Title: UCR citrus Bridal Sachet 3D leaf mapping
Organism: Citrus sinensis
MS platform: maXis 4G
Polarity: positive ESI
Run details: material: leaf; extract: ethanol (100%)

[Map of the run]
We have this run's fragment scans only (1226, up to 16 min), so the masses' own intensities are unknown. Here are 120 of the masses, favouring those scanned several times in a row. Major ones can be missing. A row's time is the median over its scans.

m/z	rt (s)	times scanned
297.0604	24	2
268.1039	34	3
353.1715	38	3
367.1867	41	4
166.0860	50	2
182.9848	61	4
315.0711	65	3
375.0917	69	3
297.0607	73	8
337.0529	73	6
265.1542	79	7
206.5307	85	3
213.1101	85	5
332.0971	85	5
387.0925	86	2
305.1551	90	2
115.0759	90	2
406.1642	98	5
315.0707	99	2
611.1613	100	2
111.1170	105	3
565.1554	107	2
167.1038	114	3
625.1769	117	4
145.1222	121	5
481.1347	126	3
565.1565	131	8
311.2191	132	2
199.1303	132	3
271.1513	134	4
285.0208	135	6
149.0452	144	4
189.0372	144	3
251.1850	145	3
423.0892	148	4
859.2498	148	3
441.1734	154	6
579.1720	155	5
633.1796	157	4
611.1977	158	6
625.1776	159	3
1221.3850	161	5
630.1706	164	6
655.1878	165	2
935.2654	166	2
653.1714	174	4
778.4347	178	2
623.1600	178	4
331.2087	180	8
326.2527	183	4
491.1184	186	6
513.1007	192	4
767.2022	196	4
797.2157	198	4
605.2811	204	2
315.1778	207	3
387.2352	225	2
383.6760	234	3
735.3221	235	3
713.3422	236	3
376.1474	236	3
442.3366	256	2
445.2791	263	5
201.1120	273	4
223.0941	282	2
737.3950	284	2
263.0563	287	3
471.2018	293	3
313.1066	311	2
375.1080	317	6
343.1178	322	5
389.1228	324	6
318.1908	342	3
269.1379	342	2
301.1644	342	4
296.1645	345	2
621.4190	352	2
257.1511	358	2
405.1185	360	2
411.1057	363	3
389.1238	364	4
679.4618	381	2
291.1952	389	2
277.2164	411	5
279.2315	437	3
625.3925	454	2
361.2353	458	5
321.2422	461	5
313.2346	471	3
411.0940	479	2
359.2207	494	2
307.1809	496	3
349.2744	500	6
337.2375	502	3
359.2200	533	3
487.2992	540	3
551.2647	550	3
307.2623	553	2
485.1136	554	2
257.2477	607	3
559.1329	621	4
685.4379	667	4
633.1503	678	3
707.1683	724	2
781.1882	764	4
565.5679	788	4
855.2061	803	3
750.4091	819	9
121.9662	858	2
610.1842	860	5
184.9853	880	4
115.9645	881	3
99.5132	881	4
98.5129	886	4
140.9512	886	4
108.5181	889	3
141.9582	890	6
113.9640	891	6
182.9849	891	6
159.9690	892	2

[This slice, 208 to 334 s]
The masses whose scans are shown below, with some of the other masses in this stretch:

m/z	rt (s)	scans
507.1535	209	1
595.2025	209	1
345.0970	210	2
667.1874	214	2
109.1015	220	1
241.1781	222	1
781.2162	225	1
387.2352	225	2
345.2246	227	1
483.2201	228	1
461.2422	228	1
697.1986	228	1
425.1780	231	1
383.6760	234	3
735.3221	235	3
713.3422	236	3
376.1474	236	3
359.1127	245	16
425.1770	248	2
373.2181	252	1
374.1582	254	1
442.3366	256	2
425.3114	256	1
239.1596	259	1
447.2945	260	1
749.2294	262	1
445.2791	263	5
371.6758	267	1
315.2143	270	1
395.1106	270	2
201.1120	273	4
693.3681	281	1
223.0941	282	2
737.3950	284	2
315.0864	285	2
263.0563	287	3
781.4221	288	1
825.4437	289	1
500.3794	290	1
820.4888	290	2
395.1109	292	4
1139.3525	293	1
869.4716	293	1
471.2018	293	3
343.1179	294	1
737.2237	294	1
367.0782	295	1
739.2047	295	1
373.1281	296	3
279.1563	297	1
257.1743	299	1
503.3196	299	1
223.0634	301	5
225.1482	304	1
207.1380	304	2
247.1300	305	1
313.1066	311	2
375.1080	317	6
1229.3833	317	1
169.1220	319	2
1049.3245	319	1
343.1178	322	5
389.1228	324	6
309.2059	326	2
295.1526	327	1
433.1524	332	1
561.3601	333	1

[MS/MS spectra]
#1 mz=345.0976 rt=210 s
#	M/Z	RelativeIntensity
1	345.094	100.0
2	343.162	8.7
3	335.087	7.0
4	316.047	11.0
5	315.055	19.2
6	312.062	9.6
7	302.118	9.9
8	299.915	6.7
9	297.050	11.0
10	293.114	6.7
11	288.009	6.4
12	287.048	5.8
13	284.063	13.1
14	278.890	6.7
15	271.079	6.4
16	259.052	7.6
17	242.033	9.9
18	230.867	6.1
Tentative composition C18H17O7+.

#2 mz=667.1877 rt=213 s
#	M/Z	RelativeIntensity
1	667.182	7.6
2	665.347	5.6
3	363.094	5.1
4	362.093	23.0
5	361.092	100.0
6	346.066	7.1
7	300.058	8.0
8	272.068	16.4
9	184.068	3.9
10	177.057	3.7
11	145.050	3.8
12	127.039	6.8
Likely formula C30H34O17 ([M+H]+, ion C30H35O17+). Likely class: Flavonoids.
Structure candidates for C30H34O17 [M+H]+, most likely first:
COc1cc(-c2cc(=O)c3c(O)c(OC)c(OC4OC(COC(=O)CC(C)(O)CC(=O)O)C(O)C(O)C4O)c(OC)c3o2)ccc1O: 0.13
COc1cc(-c2cc(=O)c3c(O)c(OC)c(O)c(OC)c3o2)ccc1OC1OC(COC(=O)CC(C)(O)CC(=O)O)C(O)C(O)C1O: 0.09
COc1cc(-c2cc(=O)c3c(O)c(OC)c(OC4OC(COC(=O)CC(C)(O)CC(=O)O)C(O)C(O)C4O)cc3o2)cc(OC)c1O (in silico): 0.07
none of these: 0.71
Assigned peaks:
667.182: C30H35O17+ precursor
361.092: C18H17O8+
127.039: C6H7O3+

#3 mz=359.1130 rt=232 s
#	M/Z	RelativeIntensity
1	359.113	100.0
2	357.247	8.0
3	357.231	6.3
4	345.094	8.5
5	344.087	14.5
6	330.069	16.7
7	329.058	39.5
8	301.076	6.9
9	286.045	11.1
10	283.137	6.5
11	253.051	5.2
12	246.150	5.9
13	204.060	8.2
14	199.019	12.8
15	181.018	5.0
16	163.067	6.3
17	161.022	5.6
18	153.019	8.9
Likely formula C19H18O7 ([M+H]+, ion C19H19O7+).

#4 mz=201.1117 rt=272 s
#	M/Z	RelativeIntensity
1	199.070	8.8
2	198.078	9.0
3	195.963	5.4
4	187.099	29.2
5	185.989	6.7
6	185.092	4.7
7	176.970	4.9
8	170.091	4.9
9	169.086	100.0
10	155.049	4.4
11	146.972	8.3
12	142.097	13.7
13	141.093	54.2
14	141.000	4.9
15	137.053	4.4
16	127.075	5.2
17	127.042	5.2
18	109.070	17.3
Composition C10H17O4+; not identified further. This scan alone may not settle the call. Much of the strong signal is not assigned to this ion.

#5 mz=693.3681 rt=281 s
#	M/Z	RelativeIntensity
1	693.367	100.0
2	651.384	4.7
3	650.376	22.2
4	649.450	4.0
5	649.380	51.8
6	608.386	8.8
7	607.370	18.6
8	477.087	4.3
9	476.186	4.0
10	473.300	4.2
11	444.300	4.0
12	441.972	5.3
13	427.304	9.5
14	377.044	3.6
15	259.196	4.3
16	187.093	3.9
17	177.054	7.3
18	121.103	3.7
Tentative composition C33H57O15+. This ion alone may not settle the call.
Assigned peaks:
693.367: C33H57O15+ precursor
649.380: C32H57O13+
607.370: C30H55O12+
427.304: C24H43O6+
177.054: C10H9O3+

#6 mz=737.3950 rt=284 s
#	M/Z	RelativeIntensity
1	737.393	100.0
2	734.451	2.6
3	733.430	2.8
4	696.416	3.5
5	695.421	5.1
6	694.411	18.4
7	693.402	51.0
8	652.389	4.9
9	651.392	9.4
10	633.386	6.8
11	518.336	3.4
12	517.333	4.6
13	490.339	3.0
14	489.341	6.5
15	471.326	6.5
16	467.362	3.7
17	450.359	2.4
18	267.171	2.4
Tentative composition C43H53N4O7+. This scan alone may not settle the call.
Assigned peaks:
737.393: C43H53N4O7+ precursor
693.402: C42H53N4O5+
651.392: C40H51N4O4+
490.339: C31H44N3O2+

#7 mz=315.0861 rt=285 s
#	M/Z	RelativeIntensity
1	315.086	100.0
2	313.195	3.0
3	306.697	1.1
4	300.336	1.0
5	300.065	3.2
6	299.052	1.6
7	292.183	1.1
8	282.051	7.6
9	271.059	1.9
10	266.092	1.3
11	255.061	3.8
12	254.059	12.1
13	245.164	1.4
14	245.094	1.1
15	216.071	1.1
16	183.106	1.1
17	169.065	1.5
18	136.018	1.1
Likely formula C17H14O6 ([M+H]+, ion C17H15O6+).

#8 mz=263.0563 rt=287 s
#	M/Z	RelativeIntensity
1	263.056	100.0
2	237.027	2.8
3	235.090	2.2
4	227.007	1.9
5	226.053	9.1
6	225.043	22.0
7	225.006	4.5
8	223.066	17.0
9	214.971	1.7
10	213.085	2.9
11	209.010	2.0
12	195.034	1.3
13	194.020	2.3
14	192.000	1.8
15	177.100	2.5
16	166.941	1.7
Reads as siloxane background ion. This scan alone may not settle the call.

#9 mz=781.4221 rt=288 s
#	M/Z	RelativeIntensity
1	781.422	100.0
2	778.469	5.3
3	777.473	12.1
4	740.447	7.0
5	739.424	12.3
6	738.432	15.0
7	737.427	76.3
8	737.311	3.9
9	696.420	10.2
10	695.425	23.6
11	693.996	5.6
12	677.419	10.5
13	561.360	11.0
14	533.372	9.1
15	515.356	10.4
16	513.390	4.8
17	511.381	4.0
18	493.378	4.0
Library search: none. No confident formula. Precursor loses CO2 to 737.427, C3H2O3 to 695.425.

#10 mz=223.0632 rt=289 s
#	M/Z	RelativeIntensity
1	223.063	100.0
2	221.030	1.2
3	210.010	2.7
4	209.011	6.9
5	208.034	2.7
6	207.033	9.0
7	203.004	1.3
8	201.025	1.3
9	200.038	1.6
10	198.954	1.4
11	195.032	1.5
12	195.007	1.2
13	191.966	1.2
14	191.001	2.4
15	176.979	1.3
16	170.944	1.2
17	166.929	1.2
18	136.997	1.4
Reads as siloxane background ion. This scan alone may not settle the call.

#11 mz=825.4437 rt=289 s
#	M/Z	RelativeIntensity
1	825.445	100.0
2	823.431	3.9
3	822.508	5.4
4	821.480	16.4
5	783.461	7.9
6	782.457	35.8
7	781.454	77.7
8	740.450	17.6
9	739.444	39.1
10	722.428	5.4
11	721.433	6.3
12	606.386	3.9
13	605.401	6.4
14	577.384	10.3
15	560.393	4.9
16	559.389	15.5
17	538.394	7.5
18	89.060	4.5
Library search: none. No confident formula. Precursor loses CO2 to 781.454, C3H2O3 to 739.444.

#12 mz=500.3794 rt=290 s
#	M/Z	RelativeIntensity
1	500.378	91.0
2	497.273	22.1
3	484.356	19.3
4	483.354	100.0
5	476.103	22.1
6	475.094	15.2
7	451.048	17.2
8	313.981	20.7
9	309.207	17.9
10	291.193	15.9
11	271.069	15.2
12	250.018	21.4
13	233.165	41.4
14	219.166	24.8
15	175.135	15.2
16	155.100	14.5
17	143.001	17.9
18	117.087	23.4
Composition C24H54NO9+; not identified further. This scan alone may not settle the call. Much of the strong signal is not assigned to this ion.

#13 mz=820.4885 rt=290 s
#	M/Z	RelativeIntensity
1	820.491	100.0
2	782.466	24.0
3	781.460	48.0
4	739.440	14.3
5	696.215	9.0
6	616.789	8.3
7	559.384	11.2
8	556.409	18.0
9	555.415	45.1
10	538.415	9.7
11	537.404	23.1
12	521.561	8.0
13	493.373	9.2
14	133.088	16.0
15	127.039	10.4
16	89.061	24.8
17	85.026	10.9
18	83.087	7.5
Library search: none. No confident formula.

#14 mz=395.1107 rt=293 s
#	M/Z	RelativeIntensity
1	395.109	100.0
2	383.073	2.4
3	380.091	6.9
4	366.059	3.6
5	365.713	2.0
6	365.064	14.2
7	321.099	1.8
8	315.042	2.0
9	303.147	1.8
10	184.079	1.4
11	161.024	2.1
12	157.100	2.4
Composition C20H20NaO7+; not identified further. This scan alone may not settle the call.

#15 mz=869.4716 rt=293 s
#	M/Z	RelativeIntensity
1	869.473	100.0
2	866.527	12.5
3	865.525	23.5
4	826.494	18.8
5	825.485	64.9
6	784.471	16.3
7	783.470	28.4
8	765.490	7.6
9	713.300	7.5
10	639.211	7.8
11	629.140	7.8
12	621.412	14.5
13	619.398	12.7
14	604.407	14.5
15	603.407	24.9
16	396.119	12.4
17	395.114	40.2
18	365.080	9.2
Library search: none. No confident formula. Precursor loses CO2 to 825.485, C3H2O3 to 783.470.

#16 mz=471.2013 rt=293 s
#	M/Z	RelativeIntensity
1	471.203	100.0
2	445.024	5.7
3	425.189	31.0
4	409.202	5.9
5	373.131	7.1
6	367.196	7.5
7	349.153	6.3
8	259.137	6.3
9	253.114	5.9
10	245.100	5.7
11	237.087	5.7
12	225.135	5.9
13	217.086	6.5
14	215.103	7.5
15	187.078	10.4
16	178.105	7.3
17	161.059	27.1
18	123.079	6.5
Tentative composition C26H31O8+. This scan alone may not settle the call.

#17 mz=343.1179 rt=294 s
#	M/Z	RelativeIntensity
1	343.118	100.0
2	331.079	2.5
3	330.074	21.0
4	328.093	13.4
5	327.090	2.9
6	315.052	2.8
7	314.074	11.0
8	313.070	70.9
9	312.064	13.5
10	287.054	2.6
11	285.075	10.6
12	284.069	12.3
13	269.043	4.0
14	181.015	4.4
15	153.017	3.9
[M+H]+ of C19H18O6; probably 6-Demethoxytangeretin, COc1ccc(-c2cc(=O)c3c(OC)cc(OC)c(OC)c3o2)cc1 or a near isomer. Likely class: Flavonoids.
Structure candidates for C19H18O6 [M+H]+, most likely first:
6-Demethoxytangeretin, COc1ccc(-c2cc(=O)c3c(OC)cc(OC)c(OC)c3o2)cc1: 0.23
Scutellarein tetramethyl ether, COc1ccc(-c2cc(=O)c3c(OC)c(OC)c(OC)cc3o2)cc1: 0.11
COc1ccc(-c2coc3c(OC)c(OC)cc(OC)c3c2=O)cc1: 0.04
none of these: 0.62
Assigned peaks:
343.118: C19H19O6+ precursor
313.070: C17H13O6+
285.075: C16H13O5+
269.043: C15H9O5+
153.017: C7H5O4+

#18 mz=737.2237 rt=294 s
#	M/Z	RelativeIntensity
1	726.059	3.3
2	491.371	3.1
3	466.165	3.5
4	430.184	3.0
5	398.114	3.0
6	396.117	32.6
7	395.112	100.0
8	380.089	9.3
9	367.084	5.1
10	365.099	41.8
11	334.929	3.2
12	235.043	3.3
Tentative composition C32H42NaO18+. This scan alone may not settle the call.

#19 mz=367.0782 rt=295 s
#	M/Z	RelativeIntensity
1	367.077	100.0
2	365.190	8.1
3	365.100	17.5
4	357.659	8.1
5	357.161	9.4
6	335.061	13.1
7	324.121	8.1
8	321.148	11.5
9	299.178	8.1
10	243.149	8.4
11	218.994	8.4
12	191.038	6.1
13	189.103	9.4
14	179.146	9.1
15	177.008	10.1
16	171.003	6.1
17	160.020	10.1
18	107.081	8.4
Tentative composition C18H16NaO7+. This scan alone may not settle the call.

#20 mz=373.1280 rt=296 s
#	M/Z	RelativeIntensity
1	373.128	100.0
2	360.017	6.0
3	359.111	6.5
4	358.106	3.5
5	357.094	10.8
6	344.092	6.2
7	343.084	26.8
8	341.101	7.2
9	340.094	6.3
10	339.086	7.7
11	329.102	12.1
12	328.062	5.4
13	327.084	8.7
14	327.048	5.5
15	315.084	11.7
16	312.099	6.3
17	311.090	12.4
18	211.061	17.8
Likely formula C20H20O7 ([M+H]+, ion C20H21O7+).
Structure candidates for C20H20O7 [M+H]+, most likely first:
COc1ccc(C=C2Oc3cc(OC)c(OC)c(OC)c3C2=O)cc1OC: 0.09
Sinensetin, COc1ccc(-c2cc(=O)c3c(OC)c(OC)c(OC)cc3o2)cc1OC: 0.09
4-(3,4-dimethoxyphenyl)-5,6,7-trimethoxychromen-2-one, COc1ccc(-c2cc(=O)oc3cc(OC)c(OC)c(OC)c23)cc1OC: 0.07
COc1ccc(C=C2Oc3c(cc(OC)c(OC)c3OC)C2=O)cc1OC (in silico): 0.04
COc1ccc(C=C2Oc3c(OC)c(OC)cc(OC)c3C2=O)cc1OC (in silico): 0.03
none of these: 0.68
Assigned peaks:
373.128: C20H21O7+ precursor
359.111: C19H19O7+
357.094: C19H17O7+
341.101: C19H17O6+
339.086: C19H15O6+
329.102: C18H17O6+
327.084: C18H15O6+
315.084: C17H15O6+
311.090: C18H15O5+
211.061: C10H11O5+

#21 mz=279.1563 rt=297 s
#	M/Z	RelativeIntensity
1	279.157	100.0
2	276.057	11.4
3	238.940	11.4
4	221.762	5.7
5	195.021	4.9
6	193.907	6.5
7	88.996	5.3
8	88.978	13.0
Tentative composition C14H24NaO4+. This ion alone may not settle the call.

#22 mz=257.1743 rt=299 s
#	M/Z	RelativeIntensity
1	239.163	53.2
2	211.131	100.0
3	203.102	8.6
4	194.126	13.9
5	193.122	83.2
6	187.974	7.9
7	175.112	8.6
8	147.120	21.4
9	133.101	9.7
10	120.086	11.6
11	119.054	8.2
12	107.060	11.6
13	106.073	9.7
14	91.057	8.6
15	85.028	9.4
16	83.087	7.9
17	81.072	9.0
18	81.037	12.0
Tentative composition C14H25O4+.
Assigned peaks:
239.163: C14H23O3+
211.131: C12H19O3+
193.122: C12H17O2+
175.112: C12H15O+
133.101: C10H13+
85.028: C4H5O2+

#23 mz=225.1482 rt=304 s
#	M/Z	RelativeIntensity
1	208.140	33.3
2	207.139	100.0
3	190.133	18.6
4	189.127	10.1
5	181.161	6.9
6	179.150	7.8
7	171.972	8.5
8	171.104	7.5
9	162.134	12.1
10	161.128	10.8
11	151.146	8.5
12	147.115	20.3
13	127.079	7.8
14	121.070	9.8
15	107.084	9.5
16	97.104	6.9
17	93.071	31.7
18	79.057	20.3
Composition C13H21O3+; not identified further.
Assigned peaks:
207.139: C13H19O2+
189.127: C13H17O+
151.146: C11H19+
107.084: C8H11+
93.071: C7H9+

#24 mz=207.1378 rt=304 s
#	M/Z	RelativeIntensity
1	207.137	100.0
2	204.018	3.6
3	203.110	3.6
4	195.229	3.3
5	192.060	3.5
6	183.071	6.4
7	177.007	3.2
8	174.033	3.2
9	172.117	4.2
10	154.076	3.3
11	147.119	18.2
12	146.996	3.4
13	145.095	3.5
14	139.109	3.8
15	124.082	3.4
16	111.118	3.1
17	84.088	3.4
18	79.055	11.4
Tentative composition C13H19O2+.

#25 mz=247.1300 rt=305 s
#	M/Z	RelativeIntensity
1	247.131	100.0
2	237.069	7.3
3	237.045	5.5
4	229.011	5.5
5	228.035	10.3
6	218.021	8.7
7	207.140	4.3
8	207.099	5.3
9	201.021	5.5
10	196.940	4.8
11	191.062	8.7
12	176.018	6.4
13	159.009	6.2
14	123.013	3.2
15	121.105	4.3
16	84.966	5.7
Composition C13H20NaO3+; not identified further. This ion alone may not settle the call.

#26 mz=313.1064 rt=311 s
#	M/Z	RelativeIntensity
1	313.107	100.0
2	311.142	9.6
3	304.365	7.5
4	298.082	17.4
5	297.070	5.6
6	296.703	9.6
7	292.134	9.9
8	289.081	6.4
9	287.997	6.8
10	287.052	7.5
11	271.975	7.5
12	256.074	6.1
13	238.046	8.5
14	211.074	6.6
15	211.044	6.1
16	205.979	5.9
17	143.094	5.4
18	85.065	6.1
Tentative composition C18H17O5+.

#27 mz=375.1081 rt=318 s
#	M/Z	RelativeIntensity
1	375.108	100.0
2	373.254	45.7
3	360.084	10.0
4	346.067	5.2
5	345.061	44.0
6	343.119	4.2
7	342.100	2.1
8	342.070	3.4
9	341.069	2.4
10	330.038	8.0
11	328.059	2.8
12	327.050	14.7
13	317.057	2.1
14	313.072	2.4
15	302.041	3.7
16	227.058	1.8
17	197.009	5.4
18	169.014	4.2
Composition C19H19O8+; not identified further. Likely class: Flavonoids.
Assigned peaks:
375.108: C19H19O8+ precursor
345.061: C17H13O8+
327.050: C17H11O7+
313.072: C17H13O6+
197.009: C8H5O6+
169.014: C7H5O5+

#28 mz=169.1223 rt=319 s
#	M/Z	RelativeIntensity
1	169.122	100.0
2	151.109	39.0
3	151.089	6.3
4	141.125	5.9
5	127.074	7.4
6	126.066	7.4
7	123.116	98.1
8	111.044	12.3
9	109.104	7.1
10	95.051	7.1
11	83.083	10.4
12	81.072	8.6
Likely formula C10H16O2 ([M+H]+, ion C10H17O2+). This scan alone may not settle the call.
Structure candidates for C10H16O2 [M+H]+, most likely first:
Geranic acid, CC(C)=CCCC(C)=CC(=O)O: 0.28
Chrysanthemic acid, CC(C)=CC1C(C(=O)O)C1(C)C: 0.09
CC1COC(=O)C2C(C)CCC12: 0.08
1,2,5,6-Tetrahydrocuminic acid, CC(C)C1=CCC(C(=O)O)CC1: 0.04
none of these: 0.51
Assigned peaks:
169.122: C10H17O2+ precursor
127.074: C7H11O2+
123.116: C9H15+
111.044: C6H7O2+

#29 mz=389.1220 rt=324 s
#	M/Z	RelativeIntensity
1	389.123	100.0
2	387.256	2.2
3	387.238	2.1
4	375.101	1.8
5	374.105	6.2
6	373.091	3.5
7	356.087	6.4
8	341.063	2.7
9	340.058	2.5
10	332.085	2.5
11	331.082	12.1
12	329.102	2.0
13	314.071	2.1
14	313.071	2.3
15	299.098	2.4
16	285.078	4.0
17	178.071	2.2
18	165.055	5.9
[M+H]+ of C20H20O8; a weak lead is Artemetin, COc1ccc(-c2oc3cc(OC)c(OC)c(O)c3c(=O)c2OC)cc1OC or something close to it.

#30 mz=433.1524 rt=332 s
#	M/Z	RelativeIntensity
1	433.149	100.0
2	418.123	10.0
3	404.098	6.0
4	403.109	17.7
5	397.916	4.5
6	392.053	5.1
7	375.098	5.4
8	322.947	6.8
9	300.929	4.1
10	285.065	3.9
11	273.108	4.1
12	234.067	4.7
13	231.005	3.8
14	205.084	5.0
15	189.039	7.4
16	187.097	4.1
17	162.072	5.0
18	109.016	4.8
Composition C22H25O9+; not identified further. This scan alone may not settle the call.

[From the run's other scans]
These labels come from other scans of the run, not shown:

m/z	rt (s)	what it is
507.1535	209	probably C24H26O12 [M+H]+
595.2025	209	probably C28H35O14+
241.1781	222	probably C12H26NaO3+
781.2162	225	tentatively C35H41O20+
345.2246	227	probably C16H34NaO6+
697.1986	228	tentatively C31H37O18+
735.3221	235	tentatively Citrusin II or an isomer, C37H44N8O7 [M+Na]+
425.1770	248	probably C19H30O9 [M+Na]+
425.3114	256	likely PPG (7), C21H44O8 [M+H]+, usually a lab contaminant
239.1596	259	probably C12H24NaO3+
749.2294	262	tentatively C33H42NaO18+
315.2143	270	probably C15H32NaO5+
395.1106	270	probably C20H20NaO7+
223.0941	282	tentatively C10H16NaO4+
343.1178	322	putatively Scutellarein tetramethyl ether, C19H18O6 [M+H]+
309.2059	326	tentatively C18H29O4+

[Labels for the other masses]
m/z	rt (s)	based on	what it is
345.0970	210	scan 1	tentatively C18H17O7+
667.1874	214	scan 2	probably C30H34O17 [M+H]+
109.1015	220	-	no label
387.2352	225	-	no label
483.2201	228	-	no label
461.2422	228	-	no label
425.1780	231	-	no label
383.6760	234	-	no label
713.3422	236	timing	probably [M+H]+ of the molecule that gives 735.3221 (tentatively Citrusin II or an isomer)
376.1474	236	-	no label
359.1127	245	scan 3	probably C19H18O7 [M+H]+
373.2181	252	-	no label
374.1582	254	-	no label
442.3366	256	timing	probably [M+NH4]+ of the molecule that gives 425.3114 (likely PPG (7)), usually a lab contaminant
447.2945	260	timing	probably [M+Na]+ of the molecule that gives 425.3114 (likely PPG (7)), usually a lab contaminant
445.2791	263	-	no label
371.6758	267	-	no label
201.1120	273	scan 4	probably C10H17O4+ (the spectrum may be mixed)
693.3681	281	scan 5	tentatively C33H57O15+, in a PEG-type series, so probably a contaminant
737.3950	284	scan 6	tentatively C43H53N4O7+
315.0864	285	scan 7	probably C17H14O6 [M+H]+
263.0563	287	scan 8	probably a siloxane background ion
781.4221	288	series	likely an ethoxylated polymer, in a series with steps of C2H4O
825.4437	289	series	likely an ethoxylated polymer, in a series with steps of C2H4O
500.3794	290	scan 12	probably C24H54NO9+ (the spectrum may be mixed)
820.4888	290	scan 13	no label
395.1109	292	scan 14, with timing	probably [M+Na]+ of the molecule that gives 373.1281 (C20H20O7)
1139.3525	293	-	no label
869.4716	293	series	likely an ethoxylated polymer, in a series with steps of C2H4O
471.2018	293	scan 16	tentatively C26H31O8+
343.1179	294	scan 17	likely 6-Demethoxytangeretin or an isomer, C19H18O6 [M+H]+
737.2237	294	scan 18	tentatively C32H42NaO18+
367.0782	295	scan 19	tentatively C18H16NaO7+
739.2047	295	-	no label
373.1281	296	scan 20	probably C20H20O7 [M+H]+
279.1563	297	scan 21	tentatively C14H24NaO4+
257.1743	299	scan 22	tentatively C14H25O4+
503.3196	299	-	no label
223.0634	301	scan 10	probably a siloxane background ion
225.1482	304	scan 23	C13H21O3+
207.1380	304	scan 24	tentatively C13H19O2+
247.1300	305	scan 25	probably C13H20NaO3+
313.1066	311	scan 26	tentatively C18H17O5+
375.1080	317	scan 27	C19H19O8+
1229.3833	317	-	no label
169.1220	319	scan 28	probably C10H16O2 [M+H]+
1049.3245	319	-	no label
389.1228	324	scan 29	tentatively Artemetin or an isomer, C20H20O8 [M+H]+
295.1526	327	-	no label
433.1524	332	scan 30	probably C22H25O9+
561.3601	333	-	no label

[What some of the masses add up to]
- At 235 s, 2 masses probably come from one molecule, tentatively Citrusin II or an isomer (C37H44N8O7): 735.3221 [M+Na]+ and 713.3422 [M+H]+.
- At 256 s, 3 masses probably come from one molecule, likely PPG (7) (C21H44O8), usually a lab contaminant: 425.3114 [M+H]+, 447.2945 [M+Na]+ and 442.3366 [M+NH4]+.
- At 296 s, 2 masses probably come from one molecule, C20H20O7: 373.1281 [M+H]+ and 395.1109 [M+Na]+.